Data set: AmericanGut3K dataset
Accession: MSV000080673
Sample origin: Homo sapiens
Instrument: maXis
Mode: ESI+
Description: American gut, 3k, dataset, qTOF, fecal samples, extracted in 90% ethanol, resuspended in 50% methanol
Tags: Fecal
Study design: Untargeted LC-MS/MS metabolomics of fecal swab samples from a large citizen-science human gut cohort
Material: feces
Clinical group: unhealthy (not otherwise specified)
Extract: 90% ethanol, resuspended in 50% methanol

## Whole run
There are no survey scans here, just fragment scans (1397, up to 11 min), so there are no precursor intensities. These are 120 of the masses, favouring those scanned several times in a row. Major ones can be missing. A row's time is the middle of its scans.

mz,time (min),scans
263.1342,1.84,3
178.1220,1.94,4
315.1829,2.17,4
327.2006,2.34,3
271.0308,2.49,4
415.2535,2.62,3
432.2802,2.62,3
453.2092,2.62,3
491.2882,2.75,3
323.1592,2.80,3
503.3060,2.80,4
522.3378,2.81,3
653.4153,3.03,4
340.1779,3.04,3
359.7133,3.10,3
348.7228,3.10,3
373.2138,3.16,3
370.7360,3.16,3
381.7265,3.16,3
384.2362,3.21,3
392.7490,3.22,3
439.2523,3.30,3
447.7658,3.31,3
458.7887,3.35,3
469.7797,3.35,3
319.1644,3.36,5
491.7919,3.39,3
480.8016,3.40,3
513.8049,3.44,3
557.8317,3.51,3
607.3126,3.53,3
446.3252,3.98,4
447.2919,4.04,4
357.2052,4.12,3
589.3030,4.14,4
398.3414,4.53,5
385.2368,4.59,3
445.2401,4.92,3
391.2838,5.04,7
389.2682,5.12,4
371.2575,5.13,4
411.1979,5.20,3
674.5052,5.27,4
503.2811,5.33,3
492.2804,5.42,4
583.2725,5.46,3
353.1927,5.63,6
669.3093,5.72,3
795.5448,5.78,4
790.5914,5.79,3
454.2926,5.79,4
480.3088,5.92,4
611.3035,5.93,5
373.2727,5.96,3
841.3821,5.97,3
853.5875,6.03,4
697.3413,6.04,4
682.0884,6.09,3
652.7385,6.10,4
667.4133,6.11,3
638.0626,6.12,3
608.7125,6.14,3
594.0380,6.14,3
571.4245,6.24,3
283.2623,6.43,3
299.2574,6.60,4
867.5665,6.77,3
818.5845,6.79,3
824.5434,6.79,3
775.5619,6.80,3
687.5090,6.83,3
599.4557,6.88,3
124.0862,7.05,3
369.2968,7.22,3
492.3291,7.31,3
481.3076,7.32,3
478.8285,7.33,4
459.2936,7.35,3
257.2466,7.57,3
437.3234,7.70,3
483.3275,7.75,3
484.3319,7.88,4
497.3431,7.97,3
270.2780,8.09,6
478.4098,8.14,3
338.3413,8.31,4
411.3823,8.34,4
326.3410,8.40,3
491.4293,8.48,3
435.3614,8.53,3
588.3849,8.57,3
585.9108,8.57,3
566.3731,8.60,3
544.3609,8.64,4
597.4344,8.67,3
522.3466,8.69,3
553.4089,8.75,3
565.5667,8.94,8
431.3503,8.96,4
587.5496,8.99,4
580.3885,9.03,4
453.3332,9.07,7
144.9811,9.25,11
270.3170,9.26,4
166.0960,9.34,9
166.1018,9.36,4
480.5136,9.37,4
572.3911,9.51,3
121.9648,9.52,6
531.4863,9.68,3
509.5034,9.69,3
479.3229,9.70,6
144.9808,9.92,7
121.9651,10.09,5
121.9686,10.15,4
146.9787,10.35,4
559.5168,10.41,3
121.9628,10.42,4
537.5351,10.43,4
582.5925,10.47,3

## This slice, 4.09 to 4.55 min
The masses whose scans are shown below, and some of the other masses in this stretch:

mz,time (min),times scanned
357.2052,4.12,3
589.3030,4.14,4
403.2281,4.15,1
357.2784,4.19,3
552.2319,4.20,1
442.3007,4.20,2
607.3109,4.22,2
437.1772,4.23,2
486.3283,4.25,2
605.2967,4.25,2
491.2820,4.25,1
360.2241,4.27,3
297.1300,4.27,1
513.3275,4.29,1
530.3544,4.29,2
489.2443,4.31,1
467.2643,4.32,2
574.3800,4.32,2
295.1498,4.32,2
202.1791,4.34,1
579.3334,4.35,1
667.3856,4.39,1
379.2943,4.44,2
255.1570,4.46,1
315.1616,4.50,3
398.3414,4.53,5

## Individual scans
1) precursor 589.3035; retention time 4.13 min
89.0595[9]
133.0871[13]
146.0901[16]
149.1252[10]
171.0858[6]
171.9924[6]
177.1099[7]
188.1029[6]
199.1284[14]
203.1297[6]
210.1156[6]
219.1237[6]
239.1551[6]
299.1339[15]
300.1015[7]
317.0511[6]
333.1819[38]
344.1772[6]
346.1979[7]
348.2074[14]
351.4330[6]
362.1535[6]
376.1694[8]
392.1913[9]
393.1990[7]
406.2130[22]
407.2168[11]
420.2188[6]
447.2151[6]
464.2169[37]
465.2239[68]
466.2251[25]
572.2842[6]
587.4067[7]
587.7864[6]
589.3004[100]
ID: Ion C33H41N4O6+, likely [M+H]+ of C33H40N4O6; structure open. Confidence 0.70. Likely class: Tetrapyrroles and derivatives. A better scan would help confirm this.
Assigned peaks: 188.1029 = C7H14N3O3+ | 219.1237 = C11H15N4O+ | 239.1551 = C16H19N2+ | 299.1339 = C12H19N4O5+ | 300.1015 = C20H14NO2+ | 317.0511 = C13H9N4O6+ | 333.1819 = C18H25N2O4+ | 346.1979 = C15H28N3O6+ | 348.2074 = C22H26N3O+ | 392.1913 = C20H28N2O6+• | 393.1990 = C20H29N2O6+ | 447.2151 = C28H31O5+ | 464.2169 = C26H30N3O5+ | 465.2239 = C28H33O6+ | 589.3004 = C33H41N4O6+ (precursor)

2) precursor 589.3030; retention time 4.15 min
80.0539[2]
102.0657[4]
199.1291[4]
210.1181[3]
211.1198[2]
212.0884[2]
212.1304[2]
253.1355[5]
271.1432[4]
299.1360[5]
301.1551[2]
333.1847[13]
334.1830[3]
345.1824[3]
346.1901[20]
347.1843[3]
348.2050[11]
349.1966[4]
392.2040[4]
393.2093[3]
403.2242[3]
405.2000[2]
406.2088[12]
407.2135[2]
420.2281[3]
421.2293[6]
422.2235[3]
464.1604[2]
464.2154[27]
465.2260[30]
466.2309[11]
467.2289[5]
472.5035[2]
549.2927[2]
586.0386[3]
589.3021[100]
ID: Ion C33H41N4O6+, likely [M+H]+ of C33H40N4O6; structure open. Confidence 0.70. Likely class: Tetrapyrroles and derivatives.
Assigned peaks: 102.0657 = C3H8N3O+ | 212.0884 = C5H14N3O6+ | 271.1432 = C16H19N2O2+ | 301.1551 = C17H21N2O3+ | 333.1847 = C23H25O2+ | 346.1901 = C22H24N3O+ | 348.2050 = C22H26N3O+ | 349.1966 = C27H25+ | 405.2000 = C21H29N2O6+ | 406.2088 = C21H30N2O6+• | 420.2281 = C25H30N3O3+ | 421.2293 = C29H29N2O+ | 422.2235 = C28H28N3O+ | 464.2154 = C26H30N3O5+ | 465.2260 = C28H33O6+ | 549.2927 = C32H41N2O6+ (loss of CN2) | 589.3021 = C33H41N4O6+ (precursor)
Candidates for C33H40N4O6 [M+H]+, with the chance of each: CC=C1C(=CC2=NC(=Cc3[nH]c(CC4NC(=O)C(CC)=C4C)c(C)c3CCC(=O)O)C(CCC(=O)O)=C2C)NC(=O)C1C (in silico) 0.10 | something else 0.90

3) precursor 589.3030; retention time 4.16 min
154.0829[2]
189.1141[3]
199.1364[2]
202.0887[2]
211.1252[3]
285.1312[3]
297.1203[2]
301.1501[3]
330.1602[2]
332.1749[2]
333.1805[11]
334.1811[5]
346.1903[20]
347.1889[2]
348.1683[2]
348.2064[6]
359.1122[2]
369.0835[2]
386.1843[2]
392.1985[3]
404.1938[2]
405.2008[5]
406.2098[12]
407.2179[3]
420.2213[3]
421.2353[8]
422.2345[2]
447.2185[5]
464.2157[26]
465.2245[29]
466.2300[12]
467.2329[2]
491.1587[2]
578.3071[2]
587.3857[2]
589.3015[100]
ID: Ion C33H41N4O6+, likely [M+H]+ of C33H40N4O6; structure open. Confidence 0.72.
Assigned peaks: 154.0829 = C3H12N3O4+ | 301.1501 = C12H21N4O5+ | 330.1602 = C21H20N3O+ | 332.1749 = C21H22N3O+ | 333.1805 = C18H25N2O4+ | 346.1903 = C22H24N3O+ | 348.1683 = C21H22N3O2+ | 348.2064 = C22H26N3O+ | 359.1122 = C20H15N4O3+ | 369.0835 = C17H13N4O6+ | 386.1843 = C24H24N3O2+ | 405.2008 = C21H29N2O6+ | 406.2098 = C24H28N3O3+ | 407.2179 = C21H31N2O6+ | 464.2157 = C26H30N3O5+ | 465.2245 = C28H33O6+ | 589.3015 = C33H41N4O6+ (precursor)
Candidates for C33H40N4O6 [M+H]+, with the chance of each: CC=C1C(=CC2=NC(=Cc3[nH]c(CC4NC(=O)C(CC)=C4C)c(C)c3CCC(=O)O)C(CCC(=O)O)=C2C)NC(=O)C1C (in silico) 0.10 | something else 0.90

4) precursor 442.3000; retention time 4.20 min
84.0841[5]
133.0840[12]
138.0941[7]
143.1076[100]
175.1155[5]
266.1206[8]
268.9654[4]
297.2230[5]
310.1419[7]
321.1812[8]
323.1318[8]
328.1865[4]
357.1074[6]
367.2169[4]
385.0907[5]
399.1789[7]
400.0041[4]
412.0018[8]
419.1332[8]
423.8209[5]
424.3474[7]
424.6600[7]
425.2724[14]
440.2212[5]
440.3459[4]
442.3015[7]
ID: Tentative composition C20H44NO9+. A better scan would help confirm this.

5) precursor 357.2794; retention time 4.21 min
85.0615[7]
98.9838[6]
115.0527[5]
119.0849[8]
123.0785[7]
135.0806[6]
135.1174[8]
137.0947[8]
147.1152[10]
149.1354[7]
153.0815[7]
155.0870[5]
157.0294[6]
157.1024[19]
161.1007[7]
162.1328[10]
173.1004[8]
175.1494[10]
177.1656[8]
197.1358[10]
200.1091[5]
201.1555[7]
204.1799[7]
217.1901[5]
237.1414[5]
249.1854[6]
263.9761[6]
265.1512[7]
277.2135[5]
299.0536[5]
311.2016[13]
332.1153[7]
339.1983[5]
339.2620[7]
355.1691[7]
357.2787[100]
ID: Composition C24H37O2+; not identified further. A better scan would help confirm this.

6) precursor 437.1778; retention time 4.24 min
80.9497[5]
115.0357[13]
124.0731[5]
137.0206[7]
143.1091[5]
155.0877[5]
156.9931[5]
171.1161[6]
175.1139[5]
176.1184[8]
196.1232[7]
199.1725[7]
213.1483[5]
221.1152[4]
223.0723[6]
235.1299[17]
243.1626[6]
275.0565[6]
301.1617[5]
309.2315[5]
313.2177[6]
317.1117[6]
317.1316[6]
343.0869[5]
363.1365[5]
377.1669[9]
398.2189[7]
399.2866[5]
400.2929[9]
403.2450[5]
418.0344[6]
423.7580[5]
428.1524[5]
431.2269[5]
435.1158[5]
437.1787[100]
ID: Tentative composition C20H30NaO9+. A better scan would help confirm this.

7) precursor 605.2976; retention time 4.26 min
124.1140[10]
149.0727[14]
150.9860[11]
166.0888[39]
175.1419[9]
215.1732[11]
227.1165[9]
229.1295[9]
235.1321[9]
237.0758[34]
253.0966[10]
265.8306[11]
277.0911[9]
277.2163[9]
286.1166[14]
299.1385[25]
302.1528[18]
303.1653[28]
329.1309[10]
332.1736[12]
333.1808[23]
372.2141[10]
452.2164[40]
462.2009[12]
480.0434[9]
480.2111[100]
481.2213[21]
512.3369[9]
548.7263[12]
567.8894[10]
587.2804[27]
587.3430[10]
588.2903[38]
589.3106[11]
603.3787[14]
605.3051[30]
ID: Tentative composition C33H41N4O7+. Confidence 0.60.
Assigned peaks: 227.1165 = C14H15N2O+ | 229.1295 = C9H17N4O3+ | 235.1321 = C14H19O3+ | 253.0966 = C15H13N2O2+ | 277.0911 = C12H13N4O4+ | 277.2163 = C18H29O2+ | 286.1166 = C15H16N3O3+ | 299.1385 = C17H19N2O3+ | 302.1528 = C21H20NO+ | 303.1653 = C12H23N4O5+ | 329.1309 = C26H17+ | 332.1736 = C21H22N3O+ | 333.1808 = C18H25N2O4+ | 452.2164 = C25H30N3O5+ | 462.2009 = C26H28N3O5+ | 480.2111 = C26H30N3O6+ | 481.2213 = C28H33O7+ | 588.2903 = C33H40N4O6+•

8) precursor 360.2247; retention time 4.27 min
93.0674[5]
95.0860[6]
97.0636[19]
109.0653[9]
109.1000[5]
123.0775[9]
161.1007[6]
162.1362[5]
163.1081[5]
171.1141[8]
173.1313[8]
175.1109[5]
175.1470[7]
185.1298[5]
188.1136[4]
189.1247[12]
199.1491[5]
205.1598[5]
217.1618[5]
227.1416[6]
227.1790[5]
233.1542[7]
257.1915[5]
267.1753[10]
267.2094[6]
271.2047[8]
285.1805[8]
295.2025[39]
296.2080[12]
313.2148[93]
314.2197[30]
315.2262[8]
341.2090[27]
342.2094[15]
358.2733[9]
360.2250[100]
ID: Low-mass fragments fit 109.0653 C7H9O+, 95.0860 C7H11+. Formula: undetermined. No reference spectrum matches.

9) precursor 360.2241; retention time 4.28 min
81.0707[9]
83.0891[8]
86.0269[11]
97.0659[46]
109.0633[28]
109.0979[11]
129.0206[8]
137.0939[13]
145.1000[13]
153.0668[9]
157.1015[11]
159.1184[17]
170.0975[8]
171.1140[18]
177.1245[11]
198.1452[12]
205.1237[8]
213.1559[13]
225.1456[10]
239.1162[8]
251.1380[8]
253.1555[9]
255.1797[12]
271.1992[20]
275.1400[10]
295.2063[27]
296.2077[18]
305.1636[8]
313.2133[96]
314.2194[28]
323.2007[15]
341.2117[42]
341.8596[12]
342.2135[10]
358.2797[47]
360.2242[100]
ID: Mass differences fit CH2O2 + H2O to 296.2077. Low-mass fragments fit 157.1015 C12H13+, 81.0707 C6H9+. Formula: undetermined. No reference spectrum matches.

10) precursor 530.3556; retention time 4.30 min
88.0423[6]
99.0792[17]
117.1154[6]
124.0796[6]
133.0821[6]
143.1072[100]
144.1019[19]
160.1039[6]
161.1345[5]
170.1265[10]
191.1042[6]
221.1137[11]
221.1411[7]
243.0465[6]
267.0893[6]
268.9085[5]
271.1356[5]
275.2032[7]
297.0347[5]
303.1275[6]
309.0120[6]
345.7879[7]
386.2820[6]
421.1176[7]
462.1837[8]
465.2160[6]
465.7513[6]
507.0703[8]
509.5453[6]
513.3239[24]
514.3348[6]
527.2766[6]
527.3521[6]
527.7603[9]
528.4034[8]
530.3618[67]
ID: Low-mass fragments fit 144.1019 C7H14NO2+, 143.1072 C8H15O2+. Formula: undetermined. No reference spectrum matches.

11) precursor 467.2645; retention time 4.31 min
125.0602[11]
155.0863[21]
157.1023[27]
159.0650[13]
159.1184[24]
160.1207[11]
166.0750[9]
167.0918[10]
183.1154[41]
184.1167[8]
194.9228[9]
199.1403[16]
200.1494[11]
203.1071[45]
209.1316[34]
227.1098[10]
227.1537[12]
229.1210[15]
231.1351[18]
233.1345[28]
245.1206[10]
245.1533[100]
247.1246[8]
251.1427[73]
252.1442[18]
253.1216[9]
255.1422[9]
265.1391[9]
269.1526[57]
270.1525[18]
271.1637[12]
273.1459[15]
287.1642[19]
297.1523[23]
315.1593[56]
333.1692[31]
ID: Ion C25H39O8+, likely [M+H]+ of C25H38O8; structure open. Confidence 0.89.
Assigned peaks: 125.0602 = C7H9O2+ | 159.0650 = C7H11O4+ | 167.0918 = C6H15O5+ | 183.1154 = C14H15+ | 203.1071 = C13H15O2+ | 209.1316 = C16H17+ | 229.1210 = C15H17O2+ | 245.1533 = C16H21O2+ | 251.1427 = C18H19O+ | 253.1216 = C17H17O2+ | 255.1422 = C10H23O7+ | 287.1642 = C18H23O3+ | 297.1523 = C12H25O8+ | 333.1692 = C19H25O5+

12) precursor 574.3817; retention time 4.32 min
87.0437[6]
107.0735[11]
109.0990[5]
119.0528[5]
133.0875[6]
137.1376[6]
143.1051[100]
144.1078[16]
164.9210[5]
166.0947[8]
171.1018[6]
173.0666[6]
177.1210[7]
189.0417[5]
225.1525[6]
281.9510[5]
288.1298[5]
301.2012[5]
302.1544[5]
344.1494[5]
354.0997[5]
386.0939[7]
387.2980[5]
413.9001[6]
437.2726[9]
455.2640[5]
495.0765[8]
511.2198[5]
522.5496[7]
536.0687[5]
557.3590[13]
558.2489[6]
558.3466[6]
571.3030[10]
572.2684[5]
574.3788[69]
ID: Composition C26H56NO12+; not identified further. A better scan would help confirm this. Some main peaks are unassigned, so the spectrum may be mixed.

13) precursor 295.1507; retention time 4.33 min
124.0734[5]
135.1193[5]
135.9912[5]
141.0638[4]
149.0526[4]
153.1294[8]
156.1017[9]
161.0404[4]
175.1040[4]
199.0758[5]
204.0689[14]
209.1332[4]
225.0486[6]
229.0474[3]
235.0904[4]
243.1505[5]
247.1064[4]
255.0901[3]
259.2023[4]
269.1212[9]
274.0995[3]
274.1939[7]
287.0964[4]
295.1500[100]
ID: Tentative composition C14H24NaO5+. A better scan would help confirm this.

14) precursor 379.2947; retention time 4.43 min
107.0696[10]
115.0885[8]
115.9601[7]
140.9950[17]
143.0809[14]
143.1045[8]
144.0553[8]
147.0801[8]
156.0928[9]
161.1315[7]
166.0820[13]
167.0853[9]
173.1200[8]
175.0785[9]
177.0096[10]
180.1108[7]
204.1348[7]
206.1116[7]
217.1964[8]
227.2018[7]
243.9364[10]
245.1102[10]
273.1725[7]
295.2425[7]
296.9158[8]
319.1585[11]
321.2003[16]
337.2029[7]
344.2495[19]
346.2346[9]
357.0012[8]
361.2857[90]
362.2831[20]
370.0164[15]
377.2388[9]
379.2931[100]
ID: Tentative composition C22H39N2O3+. A better scan would help confirm this.

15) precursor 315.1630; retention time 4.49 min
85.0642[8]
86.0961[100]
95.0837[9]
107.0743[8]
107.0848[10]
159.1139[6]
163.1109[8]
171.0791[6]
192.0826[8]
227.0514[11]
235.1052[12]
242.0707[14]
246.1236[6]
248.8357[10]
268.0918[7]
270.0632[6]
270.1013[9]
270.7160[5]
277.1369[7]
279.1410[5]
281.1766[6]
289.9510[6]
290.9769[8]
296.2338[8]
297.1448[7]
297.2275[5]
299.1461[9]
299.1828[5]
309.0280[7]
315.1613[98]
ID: Tentatively Clomipramine, CN(C)CCCN1c2ccccc2CCc2ccc(Cl)cc21 (C19H23ClN2, [M+H]+). A better scan would help confirm this. Confidence 0.53.
Assigned peaks: 86.0961 = C5H12N+ | 107.0848 = C8H11+ | 315.1613 = C19H24ClN2+ (precursor)
Candidates for C19H23ClN2 [M+H]+, with the chance of each: Clomipramine, CN(C)CCCN1c2ccccc2CCc2ccc(Cl)cc21 0.53 | something else 0.47

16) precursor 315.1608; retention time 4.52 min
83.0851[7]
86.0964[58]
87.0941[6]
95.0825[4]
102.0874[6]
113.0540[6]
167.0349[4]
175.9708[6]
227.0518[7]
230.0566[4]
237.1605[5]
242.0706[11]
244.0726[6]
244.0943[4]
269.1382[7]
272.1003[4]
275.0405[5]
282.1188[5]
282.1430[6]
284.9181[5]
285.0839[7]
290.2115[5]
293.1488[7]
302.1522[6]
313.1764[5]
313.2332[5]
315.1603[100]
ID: Tentatively Clomipramine, CN(C)CCCN1c2ccccc2CCc2ccc(Cl)cc21 (C19H23ClN2, [M+H]+). Confidence 0.61.
Assigned peaks: 83.0851 = C6H11+ | 86.0964 = C5H12N+ | 302.1522 = C18H23ClN2+• | 315.1603 = C19H24ClN2+ (precursor)
Candidates for C19H23ClN2 [M+H]+, with the chance of each: Clomipramine, CN(C)CCCN1c2ccccc2CCc2ccc(Cl)cc21 0.61 | something else 0.39

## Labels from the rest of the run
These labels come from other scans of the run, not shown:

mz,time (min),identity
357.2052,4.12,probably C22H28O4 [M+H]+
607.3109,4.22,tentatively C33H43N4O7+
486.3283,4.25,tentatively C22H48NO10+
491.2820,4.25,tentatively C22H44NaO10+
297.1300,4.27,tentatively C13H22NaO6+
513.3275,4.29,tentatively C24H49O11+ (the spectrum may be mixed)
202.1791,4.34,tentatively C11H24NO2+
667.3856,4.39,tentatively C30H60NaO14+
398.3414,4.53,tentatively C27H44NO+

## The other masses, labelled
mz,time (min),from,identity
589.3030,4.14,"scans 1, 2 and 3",probably C33H40N4O6 [M+H]+
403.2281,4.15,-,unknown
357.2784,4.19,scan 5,probably C24H37O2+
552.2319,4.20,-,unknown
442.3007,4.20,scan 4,tentatively C20H44NO9+
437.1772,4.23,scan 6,tentatively C20H30NaO9+
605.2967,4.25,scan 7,tentatively C33H41N4O7+
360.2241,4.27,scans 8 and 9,unknown
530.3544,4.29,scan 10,unknown
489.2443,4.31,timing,probably [M+Na]+ of the molecule that gives 467.2643 (C25H38O8)
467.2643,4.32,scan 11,probably C25H38O8 [M+H]+
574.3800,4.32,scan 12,probably C26H56NO12+ (the spectrum may be mixed)
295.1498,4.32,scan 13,tentatively C14H24NaO5+
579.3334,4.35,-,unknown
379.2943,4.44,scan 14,tentatively C22H39N2O3+
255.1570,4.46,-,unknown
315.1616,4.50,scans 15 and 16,"tentatively Clomipramine, C19H23ClN2 [M+H]+"

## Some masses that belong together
- At 4.32 min, 2 masses probably come from one molecule, C25H38O8: 467.2643 [M+H]+ and 489.2443 [M+Na]+.